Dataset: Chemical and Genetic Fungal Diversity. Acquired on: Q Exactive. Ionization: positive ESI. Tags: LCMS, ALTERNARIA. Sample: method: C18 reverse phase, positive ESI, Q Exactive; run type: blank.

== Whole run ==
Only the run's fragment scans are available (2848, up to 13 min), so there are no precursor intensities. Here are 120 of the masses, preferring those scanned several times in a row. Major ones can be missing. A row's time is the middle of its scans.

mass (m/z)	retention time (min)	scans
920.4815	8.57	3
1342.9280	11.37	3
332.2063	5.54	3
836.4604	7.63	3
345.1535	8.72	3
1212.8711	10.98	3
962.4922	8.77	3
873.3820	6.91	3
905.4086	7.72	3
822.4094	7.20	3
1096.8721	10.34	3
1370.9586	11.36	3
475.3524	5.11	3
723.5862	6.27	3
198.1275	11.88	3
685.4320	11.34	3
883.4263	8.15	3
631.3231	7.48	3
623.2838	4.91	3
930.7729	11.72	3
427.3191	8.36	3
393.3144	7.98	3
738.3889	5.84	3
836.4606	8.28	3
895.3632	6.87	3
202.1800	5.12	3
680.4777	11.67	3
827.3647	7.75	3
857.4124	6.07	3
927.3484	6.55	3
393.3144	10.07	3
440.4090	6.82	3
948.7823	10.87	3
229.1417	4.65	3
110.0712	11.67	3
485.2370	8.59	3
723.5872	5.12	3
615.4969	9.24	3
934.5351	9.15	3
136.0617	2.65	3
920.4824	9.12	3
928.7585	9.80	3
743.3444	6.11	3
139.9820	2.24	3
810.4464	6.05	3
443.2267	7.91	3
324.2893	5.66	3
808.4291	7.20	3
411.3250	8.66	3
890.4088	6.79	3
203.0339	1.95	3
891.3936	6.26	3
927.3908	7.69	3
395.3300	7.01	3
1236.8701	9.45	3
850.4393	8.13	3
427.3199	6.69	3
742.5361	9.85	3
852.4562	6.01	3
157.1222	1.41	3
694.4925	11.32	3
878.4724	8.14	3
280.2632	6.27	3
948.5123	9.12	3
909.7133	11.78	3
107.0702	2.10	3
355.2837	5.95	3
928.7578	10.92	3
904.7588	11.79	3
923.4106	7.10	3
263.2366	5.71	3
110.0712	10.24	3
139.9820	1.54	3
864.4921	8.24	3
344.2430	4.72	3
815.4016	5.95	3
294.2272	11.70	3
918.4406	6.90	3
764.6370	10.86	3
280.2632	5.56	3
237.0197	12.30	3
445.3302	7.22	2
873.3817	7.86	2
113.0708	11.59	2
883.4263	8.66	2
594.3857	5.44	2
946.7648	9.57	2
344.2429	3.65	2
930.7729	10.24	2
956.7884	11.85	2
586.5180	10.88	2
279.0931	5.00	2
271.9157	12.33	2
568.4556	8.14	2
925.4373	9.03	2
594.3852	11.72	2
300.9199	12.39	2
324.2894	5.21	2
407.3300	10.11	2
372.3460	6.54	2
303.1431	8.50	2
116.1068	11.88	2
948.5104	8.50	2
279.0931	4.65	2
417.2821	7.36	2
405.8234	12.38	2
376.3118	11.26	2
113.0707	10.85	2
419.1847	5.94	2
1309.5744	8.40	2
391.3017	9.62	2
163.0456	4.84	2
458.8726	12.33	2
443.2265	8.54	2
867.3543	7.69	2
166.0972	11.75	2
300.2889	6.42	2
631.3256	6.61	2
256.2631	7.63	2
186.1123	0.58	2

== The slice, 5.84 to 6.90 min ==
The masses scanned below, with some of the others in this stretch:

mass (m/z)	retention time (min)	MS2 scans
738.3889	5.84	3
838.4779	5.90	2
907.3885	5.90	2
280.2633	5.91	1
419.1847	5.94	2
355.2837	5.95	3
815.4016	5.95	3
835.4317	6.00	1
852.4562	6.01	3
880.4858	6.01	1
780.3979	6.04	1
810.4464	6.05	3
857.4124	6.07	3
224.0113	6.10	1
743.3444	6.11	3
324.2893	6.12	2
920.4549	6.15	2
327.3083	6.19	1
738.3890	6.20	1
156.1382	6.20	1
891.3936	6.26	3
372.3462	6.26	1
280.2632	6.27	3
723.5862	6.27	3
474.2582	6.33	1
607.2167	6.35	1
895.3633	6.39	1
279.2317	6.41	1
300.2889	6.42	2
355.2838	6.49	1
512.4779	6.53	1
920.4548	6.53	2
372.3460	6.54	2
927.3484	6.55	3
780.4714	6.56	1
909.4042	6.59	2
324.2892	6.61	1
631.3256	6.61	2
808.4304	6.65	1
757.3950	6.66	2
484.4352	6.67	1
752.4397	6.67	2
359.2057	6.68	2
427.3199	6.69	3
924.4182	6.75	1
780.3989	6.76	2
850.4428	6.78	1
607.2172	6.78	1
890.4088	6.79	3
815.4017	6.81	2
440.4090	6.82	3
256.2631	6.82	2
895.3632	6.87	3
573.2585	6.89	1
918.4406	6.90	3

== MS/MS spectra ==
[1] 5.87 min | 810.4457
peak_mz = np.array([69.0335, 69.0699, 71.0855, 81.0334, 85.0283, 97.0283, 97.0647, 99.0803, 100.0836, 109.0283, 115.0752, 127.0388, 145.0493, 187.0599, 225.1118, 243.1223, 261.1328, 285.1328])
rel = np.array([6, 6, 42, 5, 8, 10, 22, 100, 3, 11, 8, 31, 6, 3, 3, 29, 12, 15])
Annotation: Ion C38H68NO17+, likely [M+NH4]+ of C38H64O17; structure open. Likely class: Saccharolipids.
Assigned peaks: 69.0335 = C4H5O+; 69.0699 = C5H9+; 71.0855 = C5H11+; 81.0334 = C5H5O+; 85.0283 = C4H5O2+; 97.0283 = C5H5O2+; 97.0647 = C6H9O+; 99.0803 = C6H11O+; 109.0283 = C6H5O2+; 115.0752 = C6H11O2+; 127.0388 = C6H7O3+; 145.0493 = C6H9O4+; 243.1223 = C12H19O5+; 261.1328 = C12H21O6+; 285.1328 = C14H21O6+

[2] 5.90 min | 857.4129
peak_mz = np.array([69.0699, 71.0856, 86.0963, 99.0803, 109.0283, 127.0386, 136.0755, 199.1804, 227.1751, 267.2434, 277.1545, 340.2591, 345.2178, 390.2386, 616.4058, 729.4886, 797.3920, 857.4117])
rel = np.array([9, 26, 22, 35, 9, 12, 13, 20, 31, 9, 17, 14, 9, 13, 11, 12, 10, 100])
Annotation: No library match. No confident formula. Neutral losses: C2H4O2 to 797.3920. Small ions: 136.0755 C8H10NO+, 127.0386 C6H7O3+, 109.0283 C6H5O2+, 99.0803 C6H11O+, 86.0963 C5H12N+, 71.0856 C5H11+, 69.0699 C5H9+.

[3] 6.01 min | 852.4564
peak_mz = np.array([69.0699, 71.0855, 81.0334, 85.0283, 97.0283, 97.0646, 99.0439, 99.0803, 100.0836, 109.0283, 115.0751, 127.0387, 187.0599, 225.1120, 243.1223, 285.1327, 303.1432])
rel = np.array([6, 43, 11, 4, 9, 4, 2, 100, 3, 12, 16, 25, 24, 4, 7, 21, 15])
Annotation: Tentative composition C40H70NO18+. This ion alone may not settle the call.
Assigned peaks: 69.0699 = C5H9+; 71.0855 = C5H11+; 81.0334 = C5H5O+; 97.0283 = C5H5O2+; 99.0803 = C6H11O+; 109.0283 = C6H5O2+; 115.0751 = C6H11O2+; 127.0387 = C6H7O3+; 187.0599 = C8H11O5+; 243.1223 = C12H19O5+; 285.1327 = C14H21O6+; 303.1432 = C14H23O7+

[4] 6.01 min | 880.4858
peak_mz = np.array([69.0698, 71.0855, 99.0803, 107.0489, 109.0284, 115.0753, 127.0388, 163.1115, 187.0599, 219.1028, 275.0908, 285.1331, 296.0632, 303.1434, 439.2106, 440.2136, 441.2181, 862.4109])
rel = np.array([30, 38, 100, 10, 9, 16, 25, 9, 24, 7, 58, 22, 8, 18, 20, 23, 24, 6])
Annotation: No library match. No confident formula. Small ions: 163.1115 C11H15O+, 127.0388 C6H7O3+, 115.0753 C6H11O2+, 109.0284 C6H5O2+, 107.0489 C7H7O+, 99.0803 C6H11O+, 71.0855 C5H11+, 69.0698 C5H9+.

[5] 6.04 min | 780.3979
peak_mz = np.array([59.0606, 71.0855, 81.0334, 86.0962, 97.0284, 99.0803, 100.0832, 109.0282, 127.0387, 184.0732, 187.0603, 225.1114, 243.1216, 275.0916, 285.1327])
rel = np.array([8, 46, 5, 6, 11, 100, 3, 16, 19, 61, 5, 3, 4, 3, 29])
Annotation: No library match. No confident formula. Small ions: 127.0387 C6H7O3+, 109.0282 C6H5O2+, 99.0803 C6H11O+, 97.0284 C5H5O2+, 86.0962 C5H12N+, 71.0855 C5H11+, 59.0606 C2H7N2+.

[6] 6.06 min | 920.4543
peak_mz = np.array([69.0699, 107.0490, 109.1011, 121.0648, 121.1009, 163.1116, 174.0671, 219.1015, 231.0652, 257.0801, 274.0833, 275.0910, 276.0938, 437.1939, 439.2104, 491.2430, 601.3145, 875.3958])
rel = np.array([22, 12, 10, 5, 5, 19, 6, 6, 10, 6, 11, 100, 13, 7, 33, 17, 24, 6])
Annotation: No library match. No confident formula. Small ions: 163.1116 C11H15O+, 121.1009 C9H13+, 121.0648 C8H9O+, 109.1011 C8H13+, 107.0490 C7H7O+, 69.0699 C5H9+.

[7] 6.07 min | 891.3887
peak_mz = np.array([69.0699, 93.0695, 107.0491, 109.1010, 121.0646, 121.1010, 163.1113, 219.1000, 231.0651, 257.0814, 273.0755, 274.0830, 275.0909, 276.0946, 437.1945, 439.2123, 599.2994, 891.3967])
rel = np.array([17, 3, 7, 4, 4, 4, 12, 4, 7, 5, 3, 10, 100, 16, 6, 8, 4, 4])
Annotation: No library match. No confident formula. Small ions: 163.1113 C11H15O+, 107.0491 C7H7O+, 69.0699 C5H9+.

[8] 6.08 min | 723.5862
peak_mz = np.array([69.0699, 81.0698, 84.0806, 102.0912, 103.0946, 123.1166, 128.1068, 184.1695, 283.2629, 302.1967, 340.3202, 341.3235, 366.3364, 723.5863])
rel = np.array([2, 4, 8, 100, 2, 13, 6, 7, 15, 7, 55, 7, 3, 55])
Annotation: Tentative composition C42H79N2O7+.
Assigned peaks: 81.0698 = C6H9+; 84.0806 = C5H10N+; 102.0912 = C5H12NO+; 123.1166 = C9H15+; 128.1068 = C7H14NO+; 184.1695 = C11H22NO+; 283.2629 = C18H35O2+; 302.1967 = C15H28NO5+; 340.3202 = C21H42NO2+; 723.5863 = C42H79N2O7+ precursor

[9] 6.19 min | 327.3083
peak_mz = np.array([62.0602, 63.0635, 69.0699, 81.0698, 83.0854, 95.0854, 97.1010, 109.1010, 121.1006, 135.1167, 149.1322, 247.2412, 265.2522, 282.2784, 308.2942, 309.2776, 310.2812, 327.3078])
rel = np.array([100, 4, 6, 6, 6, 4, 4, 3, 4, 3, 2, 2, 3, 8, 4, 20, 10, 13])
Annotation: Tentative composition C20H40NO2+. What was isolated is the M+1 isotope of that ion.

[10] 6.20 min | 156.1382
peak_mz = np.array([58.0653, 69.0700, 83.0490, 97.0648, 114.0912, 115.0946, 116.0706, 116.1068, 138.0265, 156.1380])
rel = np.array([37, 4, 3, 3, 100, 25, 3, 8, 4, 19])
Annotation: Ion C9H18NO+, likely [M+H]+ of C9H17NO; structure open.
Assigned peaks: 58.0653 = C3H8N+ loss of C6H10O; 114.0912 = C6H12NO+ loss of C3H6; 116.1068 = C6H14NO+ loss of C3H4; 156.1380 = C9H18NO+ precursor

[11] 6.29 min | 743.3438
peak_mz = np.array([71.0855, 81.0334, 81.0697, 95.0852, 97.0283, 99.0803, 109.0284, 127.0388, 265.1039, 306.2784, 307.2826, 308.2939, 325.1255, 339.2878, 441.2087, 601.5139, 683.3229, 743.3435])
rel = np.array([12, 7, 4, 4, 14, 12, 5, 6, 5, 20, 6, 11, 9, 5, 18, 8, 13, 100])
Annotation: Ion C34H56NaO16+, likely [M+Na]+ of C34H56O16; structure open. Likely class: Saccharolipids.
Assigned peaks: 71.0855 = C5H11+; 81.0334 = C5H5O+; 81.0697 = C6H9+; 95.0852 = C7H11+; 97.0283 = C5H5O2+; 99.0803 = C6H11O+; 109.0284 = C6H5O2+; 127.0388 = C6H7O3+; 265.1039 = C12H18NaO5+; 325.1255 = C14H22NaO7+; 441.2087 = C20H34NaO9+; 683.3229 = C32H52NaO14+ loss of C2H4O2; 743.3435 = C34H56NaO16+ precursor

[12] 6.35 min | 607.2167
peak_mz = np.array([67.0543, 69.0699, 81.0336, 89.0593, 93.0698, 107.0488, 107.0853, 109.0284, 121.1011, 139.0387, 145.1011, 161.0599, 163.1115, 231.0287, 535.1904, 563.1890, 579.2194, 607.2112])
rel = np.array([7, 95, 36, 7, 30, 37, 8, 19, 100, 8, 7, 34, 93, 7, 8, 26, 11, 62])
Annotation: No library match. Tentative formulas, best first: C33H35O11+ 0.75. If right, neutral C33H34O11, [M+H]+. If C33H35O11+: assigned product ions: 563.1890 C31H31O10+, 231.0287 C12H7O5+, 163.1115 C11H15O+, 161.0599 C10H9O2+, 145.1011 C11H13+, 139.0387 C7H7O3+, 121.1011 C9H13+, 109.0284 C6H5O2+, 107.0853 C8H11+, 107.0488 C7H7O+, 93.0698 C7H9+, 89.0593 C4H9O2+, 81.0336 C5H5O+, 69.0699 C5H9+, 67.0543 C5H7+.

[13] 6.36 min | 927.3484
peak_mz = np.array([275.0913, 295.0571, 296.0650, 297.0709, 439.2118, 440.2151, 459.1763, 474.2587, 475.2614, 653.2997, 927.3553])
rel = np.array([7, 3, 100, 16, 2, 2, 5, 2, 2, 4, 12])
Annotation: Tentative composition C44H55N4O18+.
Assigned peaks: 296.0650 = C15H10N3O4+; 459.1763 = C23H27N2O8+; 927.3553 = C44H55N4O18+ precursor

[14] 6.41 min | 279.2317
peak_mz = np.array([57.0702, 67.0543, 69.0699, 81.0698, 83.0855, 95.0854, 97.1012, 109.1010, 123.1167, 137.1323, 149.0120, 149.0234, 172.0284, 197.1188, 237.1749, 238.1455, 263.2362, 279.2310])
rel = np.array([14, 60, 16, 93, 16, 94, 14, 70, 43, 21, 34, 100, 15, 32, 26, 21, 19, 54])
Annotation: Ion formula C18H31O2+; adduct and structure open. Likely class: Fatty Acyls.
Assigned peaks: 57.0702 = C4H9+; 67.0543 = C5H7+; 69.0699 = C5H9+; 81.0698 = C6H9+; 83.0855 = C6H11+; 95.0854 = C7H11+; 97.1012 = C7H13+; 109.1010 = C8H13+; 123.1167 = C9H15+; 137.1323 = C10H17+; 279.2310 = C18H31O2+ precursor

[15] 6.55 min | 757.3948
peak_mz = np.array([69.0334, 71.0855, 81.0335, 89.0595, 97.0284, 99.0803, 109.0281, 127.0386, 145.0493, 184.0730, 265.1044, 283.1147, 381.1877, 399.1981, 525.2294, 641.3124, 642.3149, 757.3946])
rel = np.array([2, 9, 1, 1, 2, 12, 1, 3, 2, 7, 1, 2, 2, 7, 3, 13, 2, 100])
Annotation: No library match. No confident formula. Small ions: 145.0493 C6H9O4+, 127.0386 C6H7O3+, 109.0281 C6H5O2+, 99.0803 C6H11O+, 97.0284 C5H5O2+, 89.0595 C4H9O2+, 81.0335 C5H5O+, 71.0855 C5H11+, 69.0334 C4H5O+.

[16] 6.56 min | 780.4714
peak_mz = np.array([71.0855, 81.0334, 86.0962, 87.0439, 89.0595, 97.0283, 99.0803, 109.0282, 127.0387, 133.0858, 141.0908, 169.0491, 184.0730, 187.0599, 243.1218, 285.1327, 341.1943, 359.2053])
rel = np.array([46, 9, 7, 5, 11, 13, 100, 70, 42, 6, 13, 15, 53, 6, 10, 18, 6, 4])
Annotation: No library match. No confident formula. Small ions: 141.0908 C8H13O2+, 133.0858 C6H13O3+, 127.0387 C6H7O3+, 109.0282 C6H5O2+, 99.0803 C6H11O+, 97.0283 C5H5O2+, 89.0595 C4H9O2+, 86.0962 C5H12N+, 81.0334 C5H5O+, 71.0855 C5H11+.

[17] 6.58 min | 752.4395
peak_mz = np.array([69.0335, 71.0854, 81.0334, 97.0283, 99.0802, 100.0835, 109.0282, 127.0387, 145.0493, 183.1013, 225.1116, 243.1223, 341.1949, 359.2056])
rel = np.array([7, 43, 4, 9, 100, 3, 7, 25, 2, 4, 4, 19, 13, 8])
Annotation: Tentative composition C36H66NO15+.
Assigned peaks: 69.0335 = C4H5O+; 71.0854 = C5H11+; 97.0283 = C5H5O2+; 99.0802 = C6H11O+; 109.0282 = C6H5O2+; 127.0387 = C6H7O3+; 183.1013 = C10H15O3+; 243.1223 = C12H19O5+; 341.1949 = C18H29O6+; 359.2056 = C18H31O7+

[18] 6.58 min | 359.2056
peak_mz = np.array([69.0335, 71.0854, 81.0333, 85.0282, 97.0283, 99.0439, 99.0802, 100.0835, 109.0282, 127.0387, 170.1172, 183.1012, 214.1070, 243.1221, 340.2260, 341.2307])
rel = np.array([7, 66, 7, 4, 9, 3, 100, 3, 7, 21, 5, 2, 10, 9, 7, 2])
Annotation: Tentative composition C18H31O7+. A better scan would help confirm this.
Assigned peaks: 69.0335 = C4H5O+; 71.0854 = C5H11+; 81.0333 = C5H5O+; 97.0283 = C5H5O2+; 99.0802 = C6H11O+; 109.0282 = C6H5O2+; 127.0387 = C6H7O3+; 243.1221 = C12H19O5+

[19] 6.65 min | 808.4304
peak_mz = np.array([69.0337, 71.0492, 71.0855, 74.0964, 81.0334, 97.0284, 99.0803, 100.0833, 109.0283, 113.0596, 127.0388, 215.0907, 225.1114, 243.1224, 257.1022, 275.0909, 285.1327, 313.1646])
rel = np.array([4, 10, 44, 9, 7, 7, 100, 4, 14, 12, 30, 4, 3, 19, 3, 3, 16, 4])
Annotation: Ion C38H66NO17+, likely [M+NH4]+ of C38H62O17; structure open.
Assigned peaks: 69.0337 = C4H5O+; 71.0492 = C4H7O+; 71.0855 = C5H11+; 81.0334 = C5H5O+; 97.0284 = C5H5O2+; 99.0803 = C6H11O+; 109.0283 = C6H5O2+; 113.0596 = C6H9O2+; 127.0388 = C6H7O3+; 215.0907 = C10H15O5+; 243.1224 = C12H19O5+; 285.1327 = C14H21O6+

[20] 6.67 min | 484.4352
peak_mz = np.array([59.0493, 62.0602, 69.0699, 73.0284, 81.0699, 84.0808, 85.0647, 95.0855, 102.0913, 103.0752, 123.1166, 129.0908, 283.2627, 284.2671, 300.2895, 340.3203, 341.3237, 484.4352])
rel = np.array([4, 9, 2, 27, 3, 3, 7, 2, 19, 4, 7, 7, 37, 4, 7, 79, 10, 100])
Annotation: Tentative composition C29H58NO4+.
Assigned peaks: 59.0493 = C3H7O+; 62.0602 = C2H8NO+; 73.0284 = C3H5O2+; 81.0699 = C6H9+; 85.0647 = C5H9O+; 102.0913 = C5H12NO+; 103.0752 = C5H11O2+; 123.1166 = C9H15+; 129.0908 = C7H13O2+; 283.2627 = C18H35O2+; 300.2895 = C18H38NO2+; 340.3203 = C21H42NO2+; 484.4352 = C29H58NO4+ precursor

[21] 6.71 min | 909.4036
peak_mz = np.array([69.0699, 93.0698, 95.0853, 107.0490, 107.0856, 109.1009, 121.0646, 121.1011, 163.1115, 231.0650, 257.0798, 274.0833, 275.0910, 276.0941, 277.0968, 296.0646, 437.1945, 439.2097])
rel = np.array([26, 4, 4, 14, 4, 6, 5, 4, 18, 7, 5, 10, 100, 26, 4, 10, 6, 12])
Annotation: Tentative composition C52H61O14+. This ion alone may not settle the call.
Assigned peaks: 69.0699 = C5H9+; 93.0698 = C7H9+; 107.0490 = C7H7O+; 107.0856 = C8H11+; 109.1009 = C8H13+; 121.0646 = C8H9O+; 121.1011 = C9H13+; 163.1115 = C11H15O+; 231.0650 = C13H11O4+; 257.0798 = C15H13O4+; 275.0910 = C15H15O5+; 437.1945 = C26H29O6+; 439.2097 = C26H31O6+

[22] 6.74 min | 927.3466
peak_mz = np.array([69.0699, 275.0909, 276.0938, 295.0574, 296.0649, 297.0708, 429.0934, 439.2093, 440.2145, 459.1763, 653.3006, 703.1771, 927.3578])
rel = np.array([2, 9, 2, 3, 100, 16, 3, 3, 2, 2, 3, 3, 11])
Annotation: Tentative composition C44H55N4O18+.

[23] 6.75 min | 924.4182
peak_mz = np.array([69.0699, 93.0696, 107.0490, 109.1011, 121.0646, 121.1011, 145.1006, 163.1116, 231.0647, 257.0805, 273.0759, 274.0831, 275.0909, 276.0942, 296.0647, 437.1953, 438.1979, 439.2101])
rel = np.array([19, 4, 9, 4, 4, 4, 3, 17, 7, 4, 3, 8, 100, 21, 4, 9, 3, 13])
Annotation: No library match. No confident formula. Small ions: 163.1116 C11H15O+, 107.0490 C7H7O+, 69.0699 C5H9+.

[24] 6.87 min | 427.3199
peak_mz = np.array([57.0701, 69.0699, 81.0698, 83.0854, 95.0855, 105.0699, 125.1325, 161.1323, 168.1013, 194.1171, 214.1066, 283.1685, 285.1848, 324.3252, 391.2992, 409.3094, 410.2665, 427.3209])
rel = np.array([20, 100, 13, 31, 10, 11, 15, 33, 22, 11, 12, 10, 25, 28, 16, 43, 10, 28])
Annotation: Ion formula C28H43O3+; adduct and structure open.
Assigned peaks: 57.0701 = C4H9+; 69.0699 = C5H9+; 81.0698 = C6H9+; 83.0854 = C6H11+; 95.0855 = C7H11+; 105.0699 = C8H9+; 125.1325 = C9H17+; 161.1323 = C12H17+; 283.1685 = C19H23O2+; 285.1848 = C19H25O2+; 391.2992 = C28H39O+ loss of 2 H2O; 409.3094 = C28H41O2+ loss of H2O; 427.3209 = C28H43O3+ precursor

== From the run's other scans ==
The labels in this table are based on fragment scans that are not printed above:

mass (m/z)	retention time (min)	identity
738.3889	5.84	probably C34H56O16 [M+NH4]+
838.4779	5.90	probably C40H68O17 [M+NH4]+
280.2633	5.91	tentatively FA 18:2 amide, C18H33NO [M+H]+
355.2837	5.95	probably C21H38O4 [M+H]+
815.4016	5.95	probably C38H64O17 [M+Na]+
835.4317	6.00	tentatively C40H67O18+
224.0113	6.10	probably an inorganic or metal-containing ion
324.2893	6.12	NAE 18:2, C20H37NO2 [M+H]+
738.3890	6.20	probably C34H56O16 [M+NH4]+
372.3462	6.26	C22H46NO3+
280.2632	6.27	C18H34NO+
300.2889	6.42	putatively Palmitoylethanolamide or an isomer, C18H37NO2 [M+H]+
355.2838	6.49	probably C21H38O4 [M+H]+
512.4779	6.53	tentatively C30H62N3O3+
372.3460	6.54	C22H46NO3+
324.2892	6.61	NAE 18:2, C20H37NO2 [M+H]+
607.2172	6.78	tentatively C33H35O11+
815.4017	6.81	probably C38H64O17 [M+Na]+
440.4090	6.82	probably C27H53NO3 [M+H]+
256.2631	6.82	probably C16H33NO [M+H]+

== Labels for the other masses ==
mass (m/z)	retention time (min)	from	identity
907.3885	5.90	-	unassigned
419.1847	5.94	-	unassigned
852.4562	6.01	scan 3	tentatively C40H70NO18+
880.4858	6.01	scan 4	unassigned
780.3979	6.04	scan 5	unassigned
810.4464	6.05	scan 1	probably C38H64O17 [M+NH4]+
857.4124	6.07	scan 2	unassigned
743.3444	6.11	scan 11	probably C34H56O16 [M+Na]+
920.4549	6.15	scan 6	unassigned
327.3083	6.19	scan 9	perhaps an isotope peak of C20H40NO2+
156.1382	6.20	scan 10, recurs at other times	probably C9H17NO [M+H]+ (perhaps background, or a peak's tail)
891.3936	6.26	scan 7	unassigned
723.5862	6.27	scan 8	tentatively C42H79N2O7+
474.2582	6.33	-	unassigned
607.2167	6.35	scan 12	unassigned
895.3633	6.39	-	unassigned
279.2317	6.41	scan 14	C18H31O2+
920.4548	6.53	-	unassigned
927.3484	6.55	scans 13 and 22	tentatively C44H55N4O18+
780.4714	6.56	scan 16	unassigned
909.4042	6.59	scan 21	tentatively C52H61O14+
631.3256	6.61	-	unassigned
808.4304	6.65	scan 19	probably C38H62O17 [M+NH4]+
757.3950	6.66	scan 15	unassigned
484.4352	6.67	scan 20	tentatively C29H58NO4+
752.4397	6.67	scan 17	tentatively C36H66NO15+
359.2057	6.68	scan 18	tentatively C18H31O7+
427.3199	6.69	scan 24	C28H43O3+
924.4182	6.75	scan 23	unassigned
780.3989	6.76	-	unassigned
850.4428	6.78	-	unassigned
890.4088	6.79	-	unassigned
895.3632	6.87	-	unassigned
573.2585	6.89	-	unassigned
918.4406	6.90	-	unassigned